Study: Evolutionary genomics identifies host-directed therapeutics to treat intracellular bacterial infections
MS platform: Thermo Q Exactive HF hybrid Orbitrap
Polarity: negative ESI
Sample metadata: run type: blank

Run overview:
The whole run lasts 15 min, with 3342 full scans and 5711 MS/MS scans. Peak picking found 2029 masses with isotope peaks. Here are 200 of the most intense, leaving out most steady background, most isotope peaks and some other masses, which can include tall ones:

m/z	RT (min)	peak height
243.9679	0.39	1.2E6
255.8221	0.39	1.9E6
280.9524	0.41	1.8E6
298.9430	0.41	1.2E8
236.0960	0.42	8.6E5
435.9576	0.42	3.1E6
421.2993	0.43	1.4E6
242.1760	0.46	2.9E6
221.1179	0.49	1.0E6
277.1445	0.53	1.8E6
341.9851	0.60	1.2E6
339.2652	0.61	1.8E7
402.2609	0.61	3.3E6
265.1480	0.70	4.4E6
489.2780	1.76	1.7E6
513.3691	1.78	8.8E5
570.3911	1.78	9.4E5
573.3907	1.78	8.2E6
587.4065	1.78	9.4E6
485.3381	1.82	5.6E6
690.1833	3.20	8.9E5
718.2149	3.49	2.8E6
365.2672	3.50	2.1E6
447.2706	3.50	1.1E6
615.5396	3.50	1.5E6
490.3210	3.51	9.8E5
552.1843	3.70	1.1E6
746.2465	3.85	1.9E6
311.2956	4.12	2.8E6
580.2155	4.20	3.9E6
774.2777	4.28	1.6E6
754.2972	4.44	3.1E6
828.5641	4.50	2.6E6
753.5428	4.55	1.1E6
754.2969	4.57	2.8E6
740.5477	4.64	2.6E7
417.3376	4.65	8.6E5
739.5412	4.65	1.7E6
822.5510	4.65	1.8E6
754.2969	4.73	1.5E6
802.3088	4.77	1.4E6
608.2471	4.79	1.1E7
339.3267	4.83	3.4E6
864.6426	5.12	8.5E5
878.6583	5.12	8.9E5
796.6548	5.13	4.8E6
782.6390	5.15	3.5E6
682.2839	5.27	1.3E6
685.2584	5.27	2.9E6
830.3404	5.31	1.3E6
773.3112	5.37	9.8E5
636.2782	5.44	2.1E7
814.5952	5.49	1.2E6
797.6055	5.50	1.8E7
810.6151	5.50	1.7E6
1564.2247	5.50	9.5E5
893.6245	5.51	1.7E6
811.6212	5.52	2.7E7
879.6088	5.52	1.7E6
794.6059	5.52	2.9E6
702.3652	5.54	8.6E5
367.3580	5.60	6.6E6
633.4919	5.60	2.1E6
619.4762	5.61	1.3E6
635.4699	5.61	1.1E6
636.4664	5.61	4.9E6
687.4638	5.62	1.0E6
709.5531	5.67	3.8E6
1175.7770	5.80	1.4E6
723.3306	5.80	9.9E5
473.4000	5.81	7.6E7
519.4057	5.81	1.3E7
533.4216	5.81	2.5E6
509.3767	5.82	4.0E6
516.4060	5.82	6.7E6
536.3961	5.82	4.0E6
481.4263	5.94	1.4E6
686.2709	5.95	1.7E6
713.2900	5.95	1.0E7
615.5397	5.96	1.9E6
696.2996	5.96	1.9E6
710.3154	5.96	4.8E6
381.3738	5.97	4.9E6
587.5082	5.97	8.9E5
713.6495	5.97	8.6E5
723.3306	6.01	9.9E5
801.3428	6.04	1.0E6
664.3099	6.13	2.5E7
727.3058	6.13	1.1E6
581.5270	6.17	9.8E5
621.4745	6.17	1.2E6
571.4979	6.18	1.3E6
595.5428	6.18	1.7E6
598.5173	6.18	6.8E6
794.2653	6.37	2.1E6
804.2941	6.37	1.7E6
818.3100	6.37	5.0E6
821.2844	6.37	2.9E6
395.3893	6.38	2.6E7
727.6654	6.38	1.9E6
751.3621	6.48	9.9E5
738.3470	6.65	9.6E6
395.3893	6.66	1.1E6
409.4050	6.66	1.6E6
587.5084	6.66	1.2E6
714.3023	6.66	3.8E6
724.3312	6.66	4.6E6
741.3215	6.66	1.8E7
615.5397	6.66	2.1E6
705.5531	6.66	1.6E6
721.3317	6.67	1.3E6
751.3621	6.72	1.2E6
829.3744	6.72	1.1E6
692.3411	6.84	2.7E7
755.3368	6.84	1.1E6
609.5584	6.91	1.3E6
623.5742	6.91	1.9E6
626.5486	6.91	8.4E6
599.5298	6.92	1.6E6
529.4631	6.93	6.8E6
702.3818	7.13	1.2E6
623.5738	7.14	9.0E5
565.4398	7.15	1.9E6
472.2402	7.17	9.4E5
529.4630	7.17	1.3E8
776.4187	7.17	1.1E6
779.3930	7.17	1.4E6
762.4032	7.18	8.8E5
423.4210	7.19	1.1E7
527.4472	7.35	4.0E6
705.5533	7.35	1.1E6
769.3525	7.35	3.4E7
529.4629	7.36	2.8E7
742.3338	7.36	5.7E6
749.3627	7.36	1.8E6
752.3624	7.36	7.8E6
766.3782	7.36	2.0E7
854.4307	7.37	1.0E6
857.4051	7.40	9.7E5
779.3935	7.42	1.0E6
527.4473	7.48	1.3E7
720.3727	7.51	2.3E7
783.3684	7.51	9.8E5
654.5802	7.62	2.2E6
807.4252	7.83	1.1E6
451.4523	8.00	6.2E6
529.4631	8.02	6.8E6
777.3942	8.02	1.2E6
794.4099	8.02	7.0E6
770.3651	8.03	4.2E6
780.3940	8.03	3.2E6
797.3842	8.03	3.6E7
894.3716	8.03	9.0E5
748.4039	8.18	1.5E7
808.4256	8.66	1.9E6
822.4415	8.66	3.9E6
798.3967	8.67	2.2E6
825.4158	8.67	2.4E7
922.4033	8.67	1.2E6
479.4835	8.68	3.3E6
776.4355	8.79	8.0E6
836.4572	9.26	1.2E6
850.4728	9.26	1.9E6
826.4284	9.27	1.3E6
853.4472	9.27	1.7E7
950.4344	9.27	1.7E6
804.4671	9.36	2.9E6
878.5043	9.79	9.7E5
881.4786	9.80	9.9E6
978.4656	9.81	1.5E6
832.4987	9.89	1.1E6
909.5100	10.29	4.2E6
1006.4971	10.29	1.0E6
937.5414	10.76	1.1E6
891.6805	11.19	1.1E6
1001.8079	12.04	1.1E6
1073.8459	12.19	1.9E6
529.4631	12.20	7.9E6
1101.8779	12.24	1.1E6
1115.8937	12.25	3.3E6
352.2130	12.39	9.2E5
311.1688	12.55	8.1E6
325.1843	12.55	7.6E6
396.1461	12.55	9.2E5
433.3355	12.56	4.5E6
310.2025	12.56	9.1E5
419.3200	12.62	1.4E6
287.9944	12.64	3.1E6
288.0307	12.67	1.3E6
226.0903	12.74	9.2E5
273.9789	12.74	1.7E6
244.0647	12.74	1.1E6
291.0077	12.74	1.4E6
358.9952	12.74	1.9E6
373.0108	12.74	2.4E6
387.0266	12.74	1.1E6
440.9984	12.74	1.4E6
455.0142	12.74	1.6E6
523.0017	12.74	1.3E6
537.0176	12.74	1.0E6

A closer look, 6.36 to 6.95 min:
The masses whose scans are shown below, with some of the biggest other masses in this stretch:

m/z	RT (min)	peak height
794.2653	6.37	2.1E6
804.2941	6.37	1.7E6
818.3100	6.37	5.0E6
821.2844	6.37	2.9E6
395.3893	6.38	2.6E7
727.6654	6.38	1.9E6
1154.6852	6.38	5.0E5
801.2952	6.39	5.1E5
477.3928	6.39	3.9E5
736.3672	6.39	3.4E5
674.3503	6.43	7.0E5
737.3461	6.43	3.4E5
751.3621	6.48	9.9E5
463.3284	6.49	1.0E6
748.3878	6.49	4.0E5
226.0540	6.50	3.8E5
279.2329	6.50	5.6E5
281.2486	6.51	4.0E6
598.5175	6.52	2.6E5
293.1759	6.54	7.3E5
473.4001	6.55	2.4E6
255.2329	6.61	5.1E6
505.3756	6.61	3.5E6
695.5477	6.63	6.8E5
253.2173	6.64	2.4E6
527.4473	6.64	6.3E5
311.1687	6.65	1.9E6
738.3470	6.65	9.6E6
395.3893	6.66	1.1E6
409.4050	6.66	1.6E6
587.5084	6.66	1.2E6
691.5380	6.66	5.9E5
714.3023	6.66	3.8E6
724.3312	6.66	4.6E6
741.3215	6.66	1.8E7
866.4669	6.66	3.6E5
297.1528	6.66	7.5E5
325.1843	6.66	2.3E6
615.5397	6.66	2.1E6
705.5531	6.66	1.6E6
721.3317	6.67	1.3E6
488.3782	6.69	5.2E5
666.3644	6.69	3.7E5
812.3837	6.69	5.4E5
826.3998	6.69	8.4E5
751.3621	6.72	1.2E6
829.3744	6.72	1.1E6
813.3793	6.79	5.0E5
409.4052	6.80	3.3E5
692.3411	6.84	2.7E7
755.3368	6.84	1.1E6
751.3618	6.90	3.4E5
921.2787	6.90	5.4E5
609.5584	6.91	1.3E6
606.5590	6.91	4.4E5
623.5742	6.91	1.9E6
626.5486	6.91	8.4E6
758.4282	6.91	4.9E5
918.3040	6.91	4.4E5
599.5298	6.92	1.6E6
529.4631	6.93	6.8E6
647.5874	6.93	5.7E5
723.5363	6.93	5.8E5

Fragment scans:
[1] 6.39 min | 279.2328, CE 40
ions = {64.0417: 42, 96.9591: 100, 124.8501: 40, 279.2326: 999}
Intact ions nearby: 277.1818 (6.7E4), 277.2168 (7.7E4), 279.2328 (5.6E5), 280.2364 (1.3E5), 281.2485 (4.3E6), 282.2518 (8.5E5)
Ion formula probably C18H31O2-.

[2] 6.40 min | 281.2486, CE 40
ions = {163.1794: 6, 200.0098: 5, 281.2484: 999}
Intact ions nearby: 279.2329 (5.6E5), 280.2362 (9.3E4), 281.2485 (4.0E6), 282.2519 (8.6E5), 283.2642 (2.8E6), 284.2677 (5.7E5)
Ion formula probably C18H33O2-. A better scan would help confirm this.

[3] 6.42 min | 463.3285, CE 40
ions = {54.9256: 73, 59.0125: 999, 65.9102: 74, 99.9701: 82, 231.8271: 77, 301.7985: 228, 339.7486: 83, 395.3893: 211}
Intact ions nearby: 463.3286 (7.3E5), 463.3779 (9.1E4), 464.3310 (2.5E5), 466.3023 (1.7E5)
Ion formula probably C24H47O8-. A better scan would help confirm this.

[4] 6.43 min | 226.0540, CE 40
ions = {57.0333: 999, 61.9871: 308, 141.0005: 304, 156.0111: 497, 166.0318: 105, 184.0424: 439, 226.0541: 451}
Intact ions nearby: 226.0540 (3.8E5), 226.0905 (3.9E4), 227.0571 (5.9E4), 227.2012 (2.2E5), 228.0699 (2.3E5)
The ion is C10H12NO3S-. A better scan would help confirm this.

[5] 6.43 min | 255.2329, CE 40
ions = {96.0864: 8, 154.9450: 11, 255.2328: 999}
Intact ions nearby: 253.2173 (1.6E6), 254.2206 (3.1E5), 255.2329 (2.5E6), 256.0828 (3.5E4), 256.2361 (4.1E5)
Ion formula probably C16H31O2-. A better scan would help confirm this.

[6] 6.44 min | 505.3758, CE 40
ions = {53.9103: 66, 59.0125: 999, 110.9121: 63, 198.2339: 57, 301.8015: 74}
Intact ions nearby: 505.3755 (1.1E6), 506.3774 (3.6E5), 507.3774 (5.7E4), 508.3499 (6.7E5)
Formula candidates: C28H49N4O4-, score 0.10. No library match.

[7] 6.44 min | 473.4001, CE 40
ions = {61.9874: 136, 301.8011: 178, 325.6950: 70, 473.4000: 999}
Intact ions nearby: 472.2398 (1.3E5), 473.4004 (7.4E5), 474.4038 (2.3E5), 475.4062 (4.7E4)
Ion formula probably C31H53O3-.

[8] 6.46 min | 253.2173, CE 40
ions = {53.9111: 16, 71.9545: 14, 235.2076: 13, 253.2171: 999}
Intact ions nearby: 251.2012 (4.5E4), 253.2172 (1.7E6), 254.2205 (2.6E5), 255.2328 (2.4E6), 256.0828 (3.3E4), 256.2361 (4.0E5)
Ion C16H29O2-, likely [M-H]- of C16H30O2; structure open.

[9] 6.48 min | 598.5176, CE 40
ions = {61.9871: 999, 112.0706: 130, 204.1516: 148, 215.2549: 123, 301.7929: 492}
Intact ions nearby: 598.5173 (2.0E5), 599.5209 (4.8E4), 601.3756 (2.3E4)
Reads as inorganic or metal-containing ion. Estimated probability 0.65.

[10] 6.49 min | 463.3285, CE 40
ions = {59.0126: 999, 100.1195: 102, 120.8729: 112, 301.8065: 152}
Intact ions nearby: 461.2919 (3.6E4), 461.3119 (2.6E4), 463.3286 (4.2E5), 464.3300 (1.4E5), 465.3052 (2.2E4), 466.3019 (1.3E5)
Ion formula probably C24H47O8-. A better scan would help confirm this.

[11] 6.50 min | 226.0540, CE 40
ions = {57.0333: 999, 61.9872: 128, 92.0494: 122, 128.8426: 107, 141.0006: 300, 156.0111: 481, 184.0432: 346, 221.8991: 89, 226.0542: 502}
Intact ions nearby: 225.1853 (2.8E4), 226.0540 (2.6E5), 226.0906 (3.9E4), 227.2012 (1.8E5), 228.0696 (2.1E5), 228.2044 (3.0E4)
The ion is C10H12NO3S-.

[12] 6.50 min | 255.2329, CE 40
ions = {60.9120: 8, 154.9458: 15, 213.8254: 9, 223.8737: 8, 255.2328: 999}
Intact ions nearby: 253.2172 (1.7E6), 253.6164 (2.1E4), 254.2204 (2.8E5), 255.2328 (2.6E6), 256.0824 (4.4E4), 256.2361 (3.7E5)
Ion formula probably C16H31O2-.

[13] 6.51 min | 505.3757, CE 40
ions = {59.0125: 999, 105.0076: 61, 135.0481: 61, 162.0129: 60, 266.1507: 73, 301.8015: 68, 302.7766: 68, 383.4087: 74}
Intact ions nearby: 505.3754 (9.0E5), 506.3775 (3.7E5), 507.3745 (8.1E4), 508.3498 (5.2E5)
Formula candidates: C28H49N4O4-, score 0.10. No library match.

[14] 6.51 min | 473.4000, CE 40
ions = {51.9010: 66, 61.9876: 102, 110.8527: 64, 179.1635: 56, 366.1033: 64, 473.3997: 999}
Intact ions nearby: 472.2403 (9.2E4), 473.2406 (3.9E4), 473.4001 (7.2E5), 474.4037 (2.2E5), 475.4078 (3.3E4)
Ion formula probably C31H53O3-. A better scan would help confirm this.

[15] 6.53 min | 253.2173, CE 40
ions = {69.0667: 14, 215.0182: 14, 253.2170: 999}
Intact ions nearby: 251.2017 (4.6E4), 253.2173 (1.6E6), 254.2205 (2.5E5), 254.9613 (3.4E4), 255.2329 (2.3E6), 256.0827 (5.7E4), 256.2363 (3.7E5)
Ion formula probably C16H29O2-. A better scan would help confirm this.

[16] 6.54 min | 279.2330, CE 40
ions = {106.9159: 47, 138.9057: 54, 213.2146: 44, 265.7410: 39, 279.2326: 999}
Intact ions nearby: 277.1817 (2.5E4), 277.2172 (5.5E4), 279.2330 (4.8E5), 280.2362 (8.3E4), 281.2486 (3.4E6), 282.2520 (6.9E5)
Ion formula probably C18H31O2-.

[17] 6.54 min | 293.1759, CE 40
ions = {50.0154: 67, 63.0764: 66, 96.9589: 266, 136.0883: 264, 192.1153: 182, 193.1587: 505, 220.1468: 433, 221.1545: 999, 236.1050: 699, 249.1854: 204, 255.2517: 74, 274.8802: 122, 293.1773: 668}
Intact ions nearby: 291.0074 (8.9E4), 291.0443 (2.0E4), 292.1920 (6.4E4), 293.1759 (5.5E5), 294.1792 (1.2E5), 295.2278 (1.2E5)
Neutral losses: CO2 to 249.1854. No confident formula. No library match.

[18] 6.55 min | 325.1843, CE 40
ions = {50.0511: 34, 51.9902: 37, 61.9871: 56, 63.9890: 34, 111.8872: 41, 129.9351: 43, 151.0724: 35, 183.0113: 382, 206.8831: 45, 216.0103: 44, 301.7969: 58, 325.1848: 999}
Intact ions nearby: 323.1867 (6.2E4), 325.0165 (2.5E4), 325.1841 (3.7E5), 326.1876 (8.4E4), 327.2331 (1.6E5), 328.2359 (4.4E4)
Ion formula probably C18H29O3S-. A better scan would help confirm this. Estimated probability 0.77.
Assigned peaks: 183.0113 C8H7O3S-; 325.1848 C18H29O3S- (precursor)

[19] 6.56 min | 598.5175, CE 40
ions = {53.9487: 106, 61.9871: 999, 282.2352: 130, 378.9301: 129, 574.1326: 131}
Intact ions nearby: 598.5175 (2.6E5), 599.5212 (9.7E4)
Reads as inorganic or metal-containing ion. Estimated probability 0.65.

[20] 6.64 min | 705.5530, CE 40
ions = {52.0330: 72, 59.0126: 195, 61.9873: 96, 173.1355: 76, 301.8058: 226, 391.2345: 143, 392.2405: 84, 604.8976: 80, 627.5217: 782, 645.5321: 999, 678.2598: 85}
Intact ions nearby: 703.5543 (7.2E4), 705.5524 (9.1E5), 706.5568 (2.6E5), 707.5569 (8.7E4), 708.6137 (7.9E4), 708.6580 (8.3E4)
Neutral losses: C2H4O2 to 645.5321. Formula candidates: C39H77O10-, score 0.54. Assuming C39H77O10-: assigned ions: 645.5321 C37H73O8-, 627.5217 C37H71O7-, 391.2345 C19H35O8-. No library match.

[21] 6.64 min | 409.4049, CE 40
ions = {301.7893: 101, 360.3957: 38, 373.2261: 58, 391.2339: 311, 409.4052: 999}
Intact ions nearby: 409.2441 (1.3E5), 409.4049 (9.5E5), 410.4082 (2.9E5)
Ion formula probably C27H53O2-.

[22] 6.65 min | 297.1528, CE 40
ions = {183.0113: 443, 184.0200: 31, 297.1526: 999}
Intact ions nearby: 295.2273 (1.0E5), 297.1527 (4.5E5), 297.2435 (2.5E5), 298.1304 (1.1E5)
Ion C16H25O3S-, likely [M-H]- of C16H26O3S; structure open. Estimated probability 1.00.
Assigned peaks: 183.0113 C8H7O3S-; 297.1526 C16H25O3S- (precursor)
Possible structures for C16H26O3S [M-H]- (probability): 4-decan-3-ylbenzenesulfonic acid, CCCCCCCC(CC)c1ccc(S(=O)(=O)O)cc1 (0.19); 4-decan-2-ylbenzenesulfonic acid, CCCCCCCCC(C)c1ccc(S(=O)(=O)O)cc1 (0.07); 4-decylbenzenesulfonic acid, CCCCCCCCCCc1ccc(S(=O)(=O)O)cc1 (0.05); 4-decan-5-ylbenzenesulfonic acid, CCCCCC(CCCC)c1ccc(S(=O)(=O)O)cc1 (0.04); C10-LAS, CCCCCCC(CCC)c1ccc(S(=O)(=O)O)cc1 (0.04); not listed (0.61)

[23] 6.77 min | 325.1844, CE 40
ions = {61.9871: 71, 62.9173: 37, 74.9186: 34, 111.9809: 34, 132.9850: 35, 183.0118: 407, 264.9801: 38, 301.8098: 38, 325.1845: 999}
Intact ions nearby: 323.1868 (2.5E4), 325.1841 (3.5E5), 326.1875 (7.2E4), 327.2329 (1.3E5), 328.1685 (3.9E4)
Ion formula probably C18H29O3S-. Estimated probability 0.67.
Assigned peaks: 183.0118 C8H7O3S-; 325.1845 C18H29O3S- (precursor)

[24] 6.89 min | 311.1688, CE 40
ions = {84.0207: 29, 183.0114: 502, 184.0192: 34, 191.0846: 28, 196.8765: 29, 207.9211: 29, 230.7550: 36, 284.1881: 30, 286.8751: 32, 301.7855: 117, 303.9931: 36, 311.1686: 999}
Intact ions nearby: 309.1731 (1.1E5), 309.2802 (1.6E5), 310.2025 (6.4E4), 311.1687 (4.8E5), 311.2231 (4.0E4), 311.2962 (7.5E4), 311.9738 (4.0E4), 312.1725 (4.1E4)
Ion formula probably C17H27O3S-. Estimated probability 0.57.
Assigned peaks: 183.0114 C8H7O3S-; 311.1686 C17H27O3S- (precursor)
Possible structures for C17H28O3S [M-H]- (probability): C11-LAS, CCCCCCC(CCCC)c1ccc(S(=O)(=O)O)cc1 (0.23); 4-undecan-3-ylbenzenesulfonic acid, CCCCCCCCC(CC)c1ccc(S(=O)(=O)O)cc1 (0.12); 4-undecylbenzenesulfonic acid, CCCCCCCCCCCc1ccc(S(=O)(=O)O)cc1 (0.09); not listed (0.56)

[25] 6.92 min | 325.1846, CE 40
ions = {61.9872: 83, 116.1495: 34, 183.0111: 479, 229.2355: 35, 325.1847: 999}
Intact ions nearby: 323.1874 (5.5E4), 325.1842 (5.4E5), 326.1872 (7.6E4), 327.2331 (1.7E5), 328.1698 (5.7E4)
The ion is C18H29O3S-. A better scan would help confirm this.

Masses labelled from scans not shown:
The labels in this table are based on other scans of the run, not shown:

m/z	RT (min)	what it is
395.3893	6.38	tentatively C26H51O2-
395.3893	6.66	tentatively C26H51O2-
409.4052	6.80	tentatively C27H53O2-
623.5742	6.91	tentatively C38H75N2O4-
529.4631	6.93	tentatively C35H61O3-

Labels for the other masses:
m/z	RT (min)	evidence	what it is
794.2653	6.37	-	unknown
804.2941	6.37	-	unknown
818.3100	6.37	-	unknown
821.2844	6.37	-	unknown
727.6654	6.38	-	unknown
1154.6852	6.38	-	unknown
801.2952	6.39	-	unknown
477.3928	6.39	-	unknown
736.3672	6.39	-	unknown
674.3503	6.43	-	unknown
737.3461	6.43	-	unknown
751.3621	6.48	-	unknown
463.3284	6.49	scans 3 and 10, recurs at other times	tentatively C24H47O8- (perhaps background, or a peak's tail)
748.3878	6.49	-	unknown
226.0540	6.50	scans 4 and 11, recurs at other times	probably C10H12NO3S- (perhaps background, or a peak's tail)
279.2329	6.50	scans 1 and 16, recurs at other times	tentatively C18H31O2- (perhaps background, or a peak's tail)
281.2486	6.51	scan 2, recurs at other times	tentatively C18H33O2- (perhaps background, or a peak's tail)
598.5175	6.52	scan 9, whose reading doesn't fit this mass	unknown
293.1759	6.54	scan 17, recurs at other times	unknown (perhaps background, or a peak's tail)
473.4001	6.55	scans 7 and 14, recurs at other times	tentatively C31H53O3- (perhaps background, or a peak's tail)
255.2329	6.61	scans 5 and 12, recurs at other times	tentatively C16H31O2- (perhaps background, or a peak's tail)
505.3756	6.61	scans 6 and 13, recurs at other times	unknown (perhaps background, or a peak's tail)
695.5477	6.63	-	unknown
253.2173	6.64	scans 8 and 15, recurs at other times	probably C16H30O2 [M-H]- (perhaps background, or a peak's tail)
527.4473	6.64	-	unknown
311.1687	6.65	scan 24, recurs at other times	tentatively C17H27O3S- (perhaps background, or a peak's tail)
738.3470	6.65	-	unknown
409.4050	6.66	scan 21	tentatively C27H53O2-
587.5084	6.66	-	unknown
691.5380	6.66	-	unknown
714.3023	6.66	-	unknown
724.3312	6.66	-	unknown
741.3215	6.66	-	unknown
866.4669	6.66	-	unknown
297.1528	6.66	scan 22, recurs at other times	probably C16H26O3S [M-H]- (perhaps background, or a peak's tail)
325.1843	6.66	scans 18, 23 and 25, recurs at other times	tentatively C18H29O3S- (perhaps background, or a peak's tail)
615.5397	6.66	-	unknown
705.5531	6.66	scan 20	unknown
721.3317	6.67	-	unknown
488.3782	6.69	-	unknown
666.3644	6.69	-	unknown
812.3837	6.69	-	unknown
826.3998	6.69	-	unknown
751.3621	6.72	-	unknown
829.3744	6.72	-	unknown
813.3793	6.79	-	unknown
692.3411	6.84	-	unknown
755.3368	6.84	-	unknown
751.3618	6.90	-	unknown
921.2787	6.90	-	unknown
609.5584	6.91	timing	probably [M+HCOO]- of the molecule that gives 623.5742 (tentatively C36H72N2O2)
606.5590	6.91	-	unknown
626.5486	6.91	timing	probably [M+NO3]- of the molecule that gives 623.5742 (tentatively C36H72N2O2)
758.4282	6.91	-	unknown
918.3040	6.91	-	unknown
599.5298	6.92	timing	probably [M+Cl]- of the molecule that gives 623.5742 (tentatively C36H72N2O2)
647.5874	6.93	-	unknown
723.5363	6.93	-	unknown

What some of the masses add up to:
- At 6.91 min, 4 masses probably come from one molecule, C36H72N2O2: 623.5742 [M+CH3COO]-, 609.5584 [M+HCOO]-, 599.5298 [M+Cl]- and 626.5486 [M+NO3]-.